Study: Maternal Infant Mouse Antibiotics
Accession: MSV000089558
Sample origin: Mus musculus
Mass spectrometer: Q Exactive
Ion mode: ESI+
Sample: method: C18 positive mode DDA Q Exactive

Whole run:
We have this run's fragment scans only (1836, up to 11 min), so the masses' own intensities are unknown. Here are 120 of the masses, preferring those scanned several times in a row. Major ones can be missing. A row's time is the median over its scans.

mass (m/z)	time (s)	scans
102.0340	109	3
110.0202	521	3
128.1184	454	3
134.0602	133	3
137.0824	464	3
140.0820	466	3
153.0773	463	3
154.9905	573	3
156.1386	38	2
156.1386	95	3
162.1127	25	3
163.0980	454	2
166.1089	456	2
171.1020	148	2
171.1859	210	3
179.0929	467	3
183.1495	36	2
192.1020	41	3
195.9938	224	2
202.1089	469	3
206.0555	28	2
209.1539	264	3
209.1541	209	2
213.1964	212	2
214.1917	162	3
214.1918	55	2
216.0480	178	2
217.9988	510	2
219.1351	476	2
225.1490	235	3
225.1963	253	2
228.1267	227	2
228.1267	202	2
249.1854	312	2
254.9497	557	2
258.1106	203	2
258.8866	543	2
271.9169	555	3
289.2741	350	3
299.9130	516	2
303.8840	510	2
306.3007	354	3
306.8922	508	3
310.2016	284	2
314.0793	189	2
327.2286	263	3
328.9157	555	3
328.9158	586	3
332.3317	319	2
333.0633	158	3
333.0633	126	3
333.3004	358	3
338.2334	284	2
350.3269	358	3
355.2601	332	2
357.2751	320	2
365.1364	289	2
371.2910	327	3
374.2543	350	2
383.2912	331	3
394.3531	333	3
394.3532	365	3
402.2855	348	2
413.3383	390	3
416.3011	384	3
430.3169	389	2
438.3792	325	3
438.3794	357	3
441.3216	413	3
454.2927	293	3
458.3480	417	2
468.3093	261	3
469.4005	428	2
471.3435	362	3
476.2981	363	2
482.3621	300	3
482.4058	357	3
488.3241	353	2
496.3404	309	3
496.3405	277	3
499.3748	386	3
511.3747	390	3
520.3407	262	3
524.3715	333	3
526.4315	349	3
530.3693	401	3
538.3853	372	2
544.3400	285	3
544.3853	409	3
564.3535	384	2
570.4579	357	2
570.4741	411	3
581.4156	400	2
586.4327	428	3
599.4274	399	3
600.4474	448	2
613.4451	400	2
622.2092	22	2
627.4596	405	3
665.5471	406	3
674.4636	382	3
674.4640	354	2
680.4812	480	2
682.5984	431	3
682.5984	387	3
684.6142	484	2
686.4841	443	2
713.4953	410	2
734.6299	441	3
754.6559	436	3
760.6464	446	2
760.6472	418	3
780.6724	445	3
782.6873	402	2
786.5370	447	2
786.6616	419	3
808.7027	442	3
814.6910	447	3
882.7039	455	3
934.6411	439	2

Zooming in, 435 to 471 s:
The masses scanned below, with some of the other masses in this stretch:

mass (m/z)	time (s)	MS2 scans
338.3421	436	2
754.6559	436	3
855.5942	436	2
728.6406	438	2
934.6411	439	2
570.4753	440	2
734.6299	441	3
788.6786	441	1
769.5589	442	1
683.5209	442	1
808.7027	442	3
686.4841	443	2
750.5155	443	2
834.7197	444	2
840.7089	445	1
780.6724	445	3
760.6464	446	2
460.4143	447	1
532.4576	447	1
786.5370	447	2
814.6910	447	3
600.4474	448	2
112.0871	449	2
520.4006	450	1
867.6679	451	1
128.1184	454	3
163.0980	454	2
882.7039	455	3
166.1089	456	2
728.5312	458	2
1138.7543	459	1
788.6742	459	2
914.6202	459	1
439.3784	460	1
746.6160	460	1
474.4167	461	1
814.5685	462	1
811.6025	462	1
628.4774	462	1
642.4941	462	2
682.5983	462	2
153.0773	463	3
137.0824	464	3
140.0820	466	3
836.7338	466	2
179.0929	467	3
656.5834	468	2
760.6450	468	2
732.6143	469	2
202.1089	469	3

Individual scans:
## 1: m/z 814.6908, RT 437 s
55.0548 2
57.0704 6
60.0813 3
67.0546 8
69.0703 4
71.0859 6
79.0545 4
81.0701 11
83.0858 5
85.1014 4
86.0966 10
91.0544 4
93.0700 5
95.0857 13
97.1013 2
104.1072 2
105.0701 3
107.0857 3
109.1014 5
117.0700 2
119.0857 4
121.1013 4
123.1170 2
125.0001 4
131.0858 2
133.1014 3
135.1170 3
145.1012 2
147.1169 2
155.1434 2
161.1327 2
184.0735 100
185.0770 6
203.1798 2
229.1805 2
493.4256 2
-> Fragments with one fitting formula: 95.0857 C7H11+, 93.0700 C7H9+, 86.0966 C5H12N+, 81.0701 C6H9+, 71.0859 C5H11+, 67.0546 C5H7+, 57.0704 C4H9+. No formula scored well. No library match.

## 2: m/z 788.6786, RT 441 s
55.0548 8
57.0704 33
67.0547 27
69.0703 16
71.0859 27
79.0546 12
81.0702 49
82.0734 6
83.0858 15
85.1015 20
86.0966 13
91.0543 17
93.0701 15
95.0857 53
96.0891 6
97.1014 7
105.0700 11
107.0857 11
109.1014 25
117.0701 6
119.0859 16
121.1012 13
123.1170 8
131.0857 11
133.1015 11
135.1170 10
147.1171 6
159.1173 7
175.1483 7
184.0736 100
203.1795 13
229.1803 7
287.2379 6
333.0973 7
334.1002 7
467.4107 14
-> Fragments with one fitting formula: 159.1173 C12H15+, 147.1171 C11H15+, 135.1170 C10H15+, 133.1015 C10H13+, 131.0857 C10H11+, 123.1170 C9H15+, 121.1012 C9H13+, 119.0859 C9H11+, 117.0701 C9H9+, 109.1014 C8H13+, 107.0857 C8H11+, 105.0700 C8H9+, 97.1014 C7H13+, 95.0857 C7H11+, 93.0701 C7H9+, 91.0543 C7H7+, 86.0966 C5H12N+, 85.1015 C6H13+, 83.0858 C6H11+, 81.0702 C6H9+, 79.0546 C6H7+, 71.0859 C5H11+, 69.0703 C5H9+, 67.0547 C5H7+, 57.0704 C4H9+, 55.0548 C4H7+. Often a marker: 91.0543 (benzyl or tropylium); isomers are possible. No formula scored well. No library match.

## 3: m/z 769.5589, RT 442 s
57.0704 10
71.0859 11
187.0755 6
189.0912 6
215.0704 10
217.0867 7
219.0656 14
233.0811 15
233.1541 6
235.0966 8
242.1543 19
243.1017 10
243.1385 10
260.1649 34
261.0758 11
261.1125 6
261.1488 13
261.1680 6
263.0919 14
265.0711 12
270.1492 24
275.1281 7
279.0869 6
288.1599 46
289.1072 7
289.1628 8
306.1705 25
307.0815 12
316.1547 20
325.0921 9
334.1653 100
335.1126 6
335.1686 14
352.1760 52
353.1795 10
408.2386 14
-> Fragments with one fitting formula: 71.0859 C5H11+, 57.0704 C4H9+. No formula scored well. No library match.

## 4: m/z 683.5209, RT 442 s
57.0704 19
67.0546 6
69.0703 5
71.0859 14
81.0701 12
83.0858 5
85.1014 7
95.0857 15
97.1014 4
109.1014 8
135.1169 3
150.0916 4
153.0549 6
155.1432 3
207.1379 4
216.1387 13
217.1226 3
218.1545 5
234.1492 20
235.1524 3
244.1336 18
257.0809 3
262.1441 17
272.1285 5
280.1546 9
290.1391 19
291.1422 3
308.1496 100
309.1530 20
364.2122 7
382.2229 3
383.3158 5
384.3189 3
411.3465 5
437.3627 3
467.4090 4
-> Fragments with one fitting formula: 153.0549 C8H9O3+, 109.1014 C8H13+, 95.0857 C7H11+, 85.1014 C6H13+, 83.0858 C6H11+, 81.0701 C6H9+, 71.0859 C5H11+, 67.0546 C5H7+, 57.0704 C4H9+. Formula candidates: C38H71N2O8+, score 0.43. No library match.

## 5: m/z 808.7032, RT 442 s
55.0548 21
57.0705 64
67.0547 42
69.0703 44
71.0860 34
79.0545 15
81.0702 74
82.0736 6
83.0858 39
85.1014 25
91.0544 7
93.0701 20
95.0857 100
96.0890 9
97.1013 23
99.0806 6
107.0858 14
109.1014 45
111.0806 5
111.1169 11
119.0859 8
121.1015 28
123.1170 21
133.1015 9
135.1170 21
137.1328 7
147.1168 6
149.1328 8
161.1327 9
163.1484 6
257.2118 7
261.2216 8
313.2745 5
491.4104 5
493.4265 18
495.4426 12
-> Ion formula probably C49H94NO7+.
Peak assignments: 495.4426: C31H59O4+ | 493.4265: C31H57O4+ | 491.4104: C31H55O4+ | 313.2745: C19H37O3+ | 261.2216: C18H29O+ | 257.2118: C15H29O3+ | 163.1484: C12H19+ | 161.1327: C12H17+ | 149.1328: C11H17+ | 147.1168: C11H15+ | 137.1328: C10H17+ | 135.1170: C10H15+ | 133.1015: C10H13+ | 123.1170: C9H15+ | 121.1015: C9H13+ | 119.0859: C9H11+ | 111.1169: C8H15+ | 111.0806: C7H11O+ | 109.1014: C8H13+ | 107.0858: C8H11+ | 99.0806: C6H11O+ | 97.1013: C7H13+ | 95.0857: C7H11+ | 93.0701: C7H9+ | 91.0544: C7H7+ | 85.1014: C6H13+ | 83.0858: C6H11+ | 81.0702: C6H9+ | 79.0545: C6H7+ | 71.0860: C5H11+ | 69.0703: C5H9+ | 67.0547: C5H7+ | 57.0705: C4H9+ | 55.0548: C4H7+

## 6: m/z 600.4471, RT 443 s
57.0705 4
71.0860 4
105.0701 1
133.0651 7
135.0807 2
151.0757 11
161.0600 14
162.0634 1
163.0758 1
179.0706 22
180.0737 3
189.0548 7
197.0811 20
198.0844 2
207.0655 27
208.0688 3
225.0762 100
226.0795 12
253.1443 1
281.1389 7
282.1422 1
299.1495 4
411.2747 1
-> Ion C33H62NO8+, likely [M+NH4]+ of C33H58O8; structure open. Confidence 0.82.
Peak assignments: 299.1495: C15H23O6+ | 281.1389: C15H21O5+ | 225.0762: C11H13O5+ | 207.0655: C11H11O4+ | 197.0811: C10H13O4+ | 189.0548: C11H9O3+ | 179.0706: C10H11O3+ | 161.0600: C10H9O2+ | 151.0757: C9H11O2+ | 133.0651: C9H9O+ | 71.0860: C5H11+

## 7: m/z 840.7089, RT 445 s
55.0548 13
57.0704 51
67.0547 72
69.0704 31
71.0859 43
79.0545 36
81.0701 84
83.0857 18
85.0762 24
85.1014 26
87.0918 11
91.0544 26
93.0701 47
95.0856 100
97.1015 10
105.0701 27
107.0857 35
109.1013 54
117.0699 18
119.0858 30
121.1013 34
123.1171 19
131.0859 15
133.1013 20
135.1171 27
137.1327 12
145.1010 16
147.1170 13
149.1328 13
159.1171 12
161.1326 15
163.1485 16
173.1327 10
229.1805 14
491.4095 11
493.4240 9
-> Composition C53H94NO6+; not identified further. Confidence 0.98.
Peak assignments: 491.4095: C31H55O4+ | 229.1805: C13H25O3+ | 173.1327: C13H17+ | 163.1485: C12H19+ | 161.1326: C12H17+ | 159.1171: C12H15+ | 149.1328: C11H17+ | 147.1170: C11H15+ | 145.1010: C11H13+ | 137.1327: C10H17+ | 135.1171: C10H15+ | 133.1013: C10H13+ | 131.0859: C10H11+ | 123.1171: C9H15+ | 121.1013: C9H13+ | 119.0858: C9H11+ | 117.0699: C9H9+ | 109.1013: C8H13+ | 107.0857: C8H11+ | 105.0701: C8H9+ | 97.1015: C7H13+ | 95.0856: C7H11+ | 93.0701: C7H9+ | 91.0544: C7H7+ | 85.1014: C6H13+ | 83.0857: C6H11+ | 81.0701: C6H9+ | 79.0545: C6H7+ | 71.0859: C5H11+ | 69.0704: C5H9+ | 67.0547: C5H7+ | 57.0704: C4H9+ | 55.0548: C4H7+

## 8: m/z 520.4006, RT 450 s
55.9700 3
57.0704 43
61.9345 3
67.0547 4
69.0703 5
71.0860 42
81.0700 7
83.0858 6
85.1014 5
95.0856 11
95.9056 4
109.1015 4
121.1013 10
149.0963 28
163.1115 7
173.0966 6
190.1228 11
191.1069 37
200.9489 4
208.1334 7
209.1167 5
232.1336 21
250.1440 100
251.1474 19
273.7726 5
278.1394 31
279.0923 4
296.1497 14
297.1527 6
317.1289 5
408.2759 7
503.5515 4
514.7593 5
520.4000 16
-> Ion formula probably C31H54NO5+. Confidence 0.53.
Peak assignments: 520.4000: C31H54NO5+ (precursor) | 408.2759: C23H38NO5+ | 296.1497: C15H22NO5+ | 278.1394: C15H20NO4+ | 250.1440: C14H20NO3+ | 232.1336: C14H18NO2+ | 209.1167: C12H17O3+ | 208.1334: C12H18NO2+ | 191.1069: C12H15O2+ | 190.1228: C12H16NO+ | 173.0966: C12H13O+ | 163.1115: C11H15O+ | 149.0963: C10H13O+ | 121.1013: C9H13+ | 95.0856: C7H11+ | 85.1014: C6H13+ | 83.0858: C6H11+ | 81.0700: C6H9+ | 71.0860: C5H11+ | 69.0703: C5H9+ | 67.0547: C5H7+ | 57.0704: C4H9+

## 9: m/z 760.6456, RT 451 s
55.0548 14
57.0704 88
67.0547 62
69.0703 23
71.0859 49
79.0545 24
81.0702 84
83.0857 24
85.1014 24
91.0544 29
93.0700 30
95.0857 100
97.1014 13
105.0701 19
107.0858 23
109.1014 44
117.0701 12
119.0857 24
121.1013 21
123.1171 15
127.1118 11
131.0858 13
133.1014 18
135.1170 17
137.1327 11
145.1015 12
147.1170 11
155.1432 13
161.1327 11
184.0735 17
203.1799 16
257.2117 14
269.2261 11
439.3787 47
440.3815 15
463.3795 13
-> Ion formula probably C47H86NO6+.
Peak assignments: 463.3795: C29H51O4+ | 439.3787: C27H51O4+ | 269.2261: C20H29+ | 257.2117: C15H29O3+ | 203.1799: C15H23+ | 161.1327: C12H17+ | 155.1432: C10H19O+ | 147.1170: C11H15+ | 145.1015: C11H13+ | 137.1327: C10H17+ | 135.1170: C10H15+ | 133.1014: C10H13+ | 131.0858: C10H11+ | 127.1118: C8H15O+ | 123.1171: C9H15+ | 121.1013: C9H13+ | 119.0857: C9H11+ | 117.0701: C9H9+ | 109.1014: C8H13+ | 107.0858: C8H11+ | 105.0701: C8H9+ | 97.1014: C7H13+ | 95.0857: C7H11+ | 93.0700: C7H9+ | 91.0544: C7H7+ | 85.1014: C6H13+ | 83.0857: C6H11+ | 81.0702: C6H9+ | 79.0545: C6H7+ | 71.0859: C5H11+ | 69.0703: C5H9+ | 67.0547: C5H7+ | 57.0704: C4H9+ | 55.0548: C4H7+

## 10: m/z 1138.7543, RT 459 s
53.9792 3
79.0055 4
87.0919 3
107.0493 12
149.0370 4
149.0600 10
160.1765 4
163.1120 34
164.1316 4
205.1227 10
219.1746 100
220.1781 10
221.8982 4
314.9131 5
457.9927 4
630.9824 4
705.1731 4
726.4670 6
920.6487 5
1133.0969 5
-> Fragments with one fitting formula: 163.1120 C11H15O+, 107.0493 C7H7O+. No formula scored well. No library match.

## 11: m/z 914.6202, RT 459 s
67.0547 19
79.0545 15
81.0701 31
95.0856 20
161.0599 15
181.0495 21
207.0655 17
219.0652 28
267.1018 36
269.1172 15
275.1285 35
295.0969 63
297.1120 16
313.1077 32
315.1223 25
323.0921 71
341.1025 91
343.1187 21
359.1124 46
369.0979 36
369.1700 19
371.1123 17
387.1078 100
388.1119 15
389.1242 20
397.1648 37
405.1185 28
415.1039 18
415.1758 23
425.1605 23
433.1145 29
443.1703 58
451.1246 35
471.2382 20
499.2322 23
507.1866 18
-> Fragments with one fitting formula: 95.0856 C7H11+, 81.0701 C6H9+, 79.0545 C6H7+, 67.0547 C5H7+. No formula scored well. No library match.

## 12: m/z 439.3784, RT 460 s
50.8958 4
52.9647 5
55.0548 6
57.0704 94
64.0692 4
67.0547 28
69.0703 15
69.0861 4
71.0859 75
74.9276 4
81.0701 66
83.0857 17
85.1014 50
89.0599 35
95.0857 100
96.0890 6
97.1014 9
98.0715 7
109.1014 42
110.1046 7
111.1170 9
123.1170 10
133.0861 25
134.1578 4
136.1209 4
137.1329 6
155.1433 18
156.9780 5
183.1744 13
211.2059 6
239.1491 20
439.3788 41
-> Composition C27H51O4+; not identified further. Confidence 0.98. Class: Glycerolipids. Possibly formed in the source.
Peak assignments: 439.3788: C27H51O4+ (precursor) | 211.2059: C14H27O+ | 183.1744: C12H23O+ | 155.1433: C10H19O+ | 137.1329: C10H17+ | 123.1170: C9H15+ | 111.1170: C8H15+ | 109.1014: C8H13+ | 97.1014: C7H13+ | 95.0857: C7H11+ | 85.1014: C6H13+ | 83.0857: C6H11+ | 81.0701: C6H9+ | 71.0859: C5H11+ | 69.0703: C5H9+ | 67.0547: C5H7+ | 57.0704: C4H9+ | 55.0548: C4H7+

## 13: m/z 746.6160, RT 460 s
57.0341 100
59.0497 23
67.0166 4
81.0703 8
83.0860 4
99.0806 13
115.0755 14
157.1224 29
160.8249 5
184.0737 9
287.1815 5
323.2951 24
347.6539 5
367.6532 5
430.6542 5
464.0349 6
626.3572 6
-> Formula candidates: C42H84NO9+, score 0.81. If right, neutral C42H83NO9, [M+H]+. Assuming C42H84NO9+: fragment formulas: 323.2951 C21H39O2+, 157.1224 C9H17O2+, 115.0755 C6H11O2+, 99.0806 C6H11O+, 81.0703 C6H9+, 59.0497 C3H7O+, 57.0341 C3H5O+. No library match.

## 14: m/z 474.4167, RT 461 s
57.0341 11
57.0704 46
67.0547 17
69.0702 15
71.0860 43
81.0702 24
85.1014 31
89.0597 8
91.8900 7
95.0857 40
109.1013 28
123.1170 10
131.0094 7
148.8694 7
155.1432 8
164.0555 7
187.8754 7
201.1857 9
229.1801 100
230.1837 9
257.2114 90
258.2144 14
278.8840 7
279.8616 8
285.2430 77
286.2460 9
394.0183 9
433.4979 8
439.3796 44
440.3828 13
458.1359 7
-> DG 24:0, C27H52O5, [M+NH4]+; diacylglycerol by its class-specific fragments.
Peak assignments: 439.3796: C27H51O4+ | 285.2430: C17H33O3+ | 257.2114: C15H29O3+ | 229.1801: C13H25O3+ | 201.1857: C12H25O2+ | 164.0555: C5H10NO5+ | 155.1432: C10H19O+ | 123.1170: C9H15+ | 109.1013: C8H13+ | 95.0857: C7H11+ | 85.1014: C6H13+ | 81.0702: C6H9+ | 71.0860: C5H11+ | 69.0702: C5H9+ | 67.0547: C5H7+ | 57.0704: C4H9+ | 57.0341: C3H5O+

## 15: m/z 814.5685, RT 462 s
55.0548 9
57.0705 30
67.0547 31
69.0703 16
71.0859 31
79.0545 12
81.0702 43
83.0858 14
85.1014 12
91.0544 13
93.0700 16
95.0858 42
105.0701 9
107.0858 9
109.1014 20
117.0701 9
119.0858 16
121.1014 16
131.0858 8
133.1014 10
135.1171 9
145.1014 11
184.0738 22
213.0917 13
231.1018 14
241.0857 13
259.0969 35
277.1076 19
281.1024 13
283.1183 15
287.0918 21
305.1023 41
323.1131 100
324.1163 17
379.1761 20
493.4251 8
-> Fragments with one fitting formula: 145.1014 C11H13+, 135.1171 C10H15+, 133.1014 C10H13+, 131.0858 C10H11+, 121.1014 C9H13+, 119.0858 C9H11+, 117.0701 C9H9+, 109.1014 C8H13+, 107.0858 C8H11+, 105.0701 C8H9+, 95.0858 C7H11+, 93.0700 C7H9+, 91.0544 C7H7+, 85.1014 C6H13+, 83.0858 C6H11+, 81.0702 C6H9+, 79.0545 C6H7+, 71.0859 C5H11+, 69.0703 C5H9+, 67.0547 C5H7+, 57.0705 C4H9+, 55.0548 C4H7+. No formula scored well. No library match.

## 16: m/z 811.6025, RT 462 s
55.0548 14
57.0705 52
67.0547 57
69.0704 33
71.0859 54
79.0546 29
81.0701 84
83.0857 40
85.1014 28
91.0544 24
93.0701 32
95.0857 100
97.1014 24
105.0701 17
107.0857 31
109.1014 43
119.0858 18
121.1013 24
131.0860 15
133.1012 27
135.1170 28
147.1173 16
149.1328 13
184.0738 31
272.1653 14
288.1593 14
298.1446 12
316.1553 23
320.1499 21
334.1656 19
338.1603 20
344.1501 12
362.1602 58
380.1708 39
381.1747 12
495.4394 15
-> Fragments with one fitting formula: 149.1328 C11H17+, 147.1173 C11H15+, 135.1170 C10H15+, 133.1012 C10H13+, 131.0860 C10H11+, 121.1013 C9H13+, 119.0858 C9H11+, 109.1014 C8H13+, 107.0857 C8H11+, 105.0701 C8H9+, 97.1014 C7H13+, 95.0857 C7H11+, 93.0701 C7H9+, 91.0544 C7H7+, 85.1014 C6H13+, 83.0857 C6H11+, 81.0701 C6H9+, 79.0546 C6H7+, 71.0859 C5H11+, 69.0704 C5H9+, 67.0547 C5H7+, 57.0705 C4H9+, 55.0548 C4H7+. Often a marker: 91.0544 (benzyl or tropylium); isomers are possible. No formula scored well. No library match.

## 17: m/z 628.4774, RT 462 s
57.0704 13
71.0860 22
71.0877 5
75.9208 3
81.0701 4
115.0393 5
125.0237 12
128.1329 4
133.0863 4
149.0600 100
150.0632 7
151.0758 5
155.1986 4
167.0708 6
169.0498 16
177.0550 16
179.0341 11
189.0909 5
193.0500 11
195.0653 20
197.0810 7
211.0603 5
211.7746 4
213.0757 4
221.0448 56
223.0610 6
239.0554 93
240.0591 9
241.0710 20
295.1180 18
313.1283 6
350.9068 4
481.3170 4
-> Ion formula probably C35H66NO8+. Confidence 0.64.
Peak assignments: 313.1283: C15H21O7+ | 295.1180: C15H19O6+ | 241.0710: C11H13O6+ | 239.0554: C11H11O6+ | 223.0610: C11H11O5+ | 221.0448: C11H9O5+ | 211.0603: C10H11O5+ | 197.0810: C10H13O4+ | 195.0653: C10H11O4+ | 193.0500: C10H9O4+ | 189.0909: C12H13O2+ | 179.0341: C9H7O4+ | 177.0550: C10H9O3+ | 169.0498: C8H9O4+ | 167.0708: C9H11O3+ | 151.0758: C9H11O2+ | 149.0600: C9H9O2+ | 125.0237: C6H5O3+ | 115.0393: C5H7O3+ | 81.0701: C6H9+ | 71.0860: C5H11+ | 57.0704: C4H9+

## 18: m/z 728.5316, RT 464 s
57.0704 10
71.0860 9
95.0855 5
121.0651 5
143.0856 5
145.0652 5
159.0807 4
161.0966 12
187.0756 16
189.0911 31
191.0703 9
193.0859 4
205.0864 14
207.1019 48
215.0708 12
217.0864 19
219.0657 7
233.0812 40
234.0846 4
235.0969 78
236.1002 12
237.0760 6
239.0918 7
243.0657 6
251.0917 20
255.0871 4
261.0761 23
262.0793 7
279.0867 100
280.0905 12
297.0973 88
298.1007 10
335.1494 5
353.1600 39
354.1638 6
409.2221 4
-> Fragments with one fitting formula: 143.0856 C11H11+, 121.0651 C8H9O+, 95.0855 C7H11+, 71.0860 C5H11+, 57.0704 C4H9+. No formula scored well. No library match.

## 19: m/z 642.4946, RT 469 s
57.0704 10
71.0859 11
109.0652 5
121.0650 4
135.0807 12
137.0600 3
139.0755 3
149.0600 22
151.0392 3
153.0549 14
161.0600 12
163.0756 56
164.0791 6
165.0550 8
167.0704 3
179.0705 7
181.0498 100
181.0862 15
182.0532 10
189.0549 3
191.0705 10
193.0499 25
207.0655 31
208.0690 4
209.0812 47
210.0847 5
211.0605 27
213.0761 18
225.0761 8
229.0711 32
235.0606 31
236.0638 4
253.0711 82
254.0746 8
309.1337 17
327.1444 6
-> Ion formula probably C36H68NO8+. This spectrum alone may not be enough to confirm it. Confidence 0.59.
Peak assignments: 327.1444: C16H23O7+ | 309.1337: C16H21O6+ | 253.0711: C12H13O6+ | 235.0606: C12H11O5+ | 229.0711: C10H13O6+ | 225.0761: C11H13O5+ | 213.0761: C10H13O5+ | 211.0605: C10H11O5+ | 209.0812: C11H13O4+ | 207.0655: C11H11O4+ | 193.0499: C10H9O4+ | 191.0705: C11H11O3+ | 181.0862: C10H13O3+ | 181.0498: C9H9O4+ | 179.0705: C10H11O3+ | 165.0550: C9H9O3+ | 163.0756: C10H11O2+ | 161.0600: C10H9O2+ | 153.0549: C8H9O3+ | 149.0600: C9H9O2+ | 135.0807: C9H11O+ | 121.0650: C8H9O+ | 109.0652: C7H9O+ | 71.0859: C5H11+ | 57.0704: C4H9+

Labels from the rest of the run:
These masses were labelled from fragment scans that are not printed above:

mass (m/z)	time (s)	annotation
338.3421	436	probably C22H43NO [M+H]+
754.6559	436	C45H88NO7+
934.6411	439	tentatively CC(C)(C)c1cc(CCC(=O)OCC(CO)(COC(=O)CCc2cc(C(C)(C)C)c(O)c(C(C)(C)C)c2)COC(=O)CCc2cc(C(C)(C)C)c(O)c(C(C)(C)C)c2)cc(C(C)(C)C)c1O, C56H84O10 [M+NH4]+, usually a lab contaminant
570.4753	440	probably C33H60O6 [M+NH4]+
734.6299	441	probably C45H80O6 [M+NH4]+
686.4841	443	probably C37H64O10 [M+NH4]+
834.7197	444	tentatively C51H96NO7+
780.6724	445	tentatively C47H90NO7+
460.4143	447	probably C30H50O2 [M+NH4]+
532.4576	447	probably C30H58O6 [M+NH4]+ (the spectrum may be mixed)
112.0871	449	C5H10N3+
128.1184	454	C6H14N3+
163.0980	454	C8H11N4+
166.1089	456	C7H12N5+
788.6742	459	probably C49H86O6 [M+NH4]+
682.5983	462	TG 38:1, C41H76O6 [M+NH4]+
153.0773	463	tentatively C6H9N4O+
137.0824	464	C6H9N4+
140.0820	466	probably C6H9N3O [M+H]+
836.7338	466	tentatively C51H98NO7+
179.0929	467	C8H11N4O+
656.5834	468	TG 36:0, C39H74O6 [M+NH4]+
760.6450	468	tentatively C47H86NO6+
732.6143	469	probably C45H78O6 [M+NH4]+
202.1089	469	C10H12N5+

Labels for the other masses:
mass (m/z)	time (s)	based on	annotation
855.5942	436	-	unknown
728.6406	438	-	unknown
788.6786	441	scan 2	unknown
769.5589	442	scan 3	unknown
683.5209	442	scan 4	unknown
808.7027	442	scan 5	tentatively C49H94NO7+
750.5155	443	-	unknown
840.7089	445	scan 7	C53H94NO6+
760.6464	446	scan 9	tentatively C47H86NO6+
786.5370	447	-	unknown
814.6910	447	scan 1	unknown
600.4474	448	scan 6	probably C33H58O8 [M+NH4]+
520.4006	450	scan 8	tentatively C31H54NO5+
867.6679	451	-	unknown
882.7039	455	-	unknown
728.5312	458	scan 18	unknown
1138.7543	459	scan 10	unknown
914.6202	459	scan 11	unknown
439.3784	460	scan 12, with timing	probably [M+H-H2O]+ of the molecule that gives 474.4167 (DG 24:0)
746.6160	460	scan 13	unknown
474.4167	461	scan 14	DG 24:0, C27H52O5 [M+NH4]+
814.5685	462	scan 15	unknown
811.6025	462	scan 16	unknown
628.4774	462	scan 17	tentatively C35H66NO8+
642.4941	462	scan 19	tentatively C36H68NO8+

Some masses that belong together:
- At 461 s, 2 masses probably come from one molecule, DG 24:0 (C27H52O5): 474.4167 [M+NH4]+ and 439.3784 [M+H-H2O]+.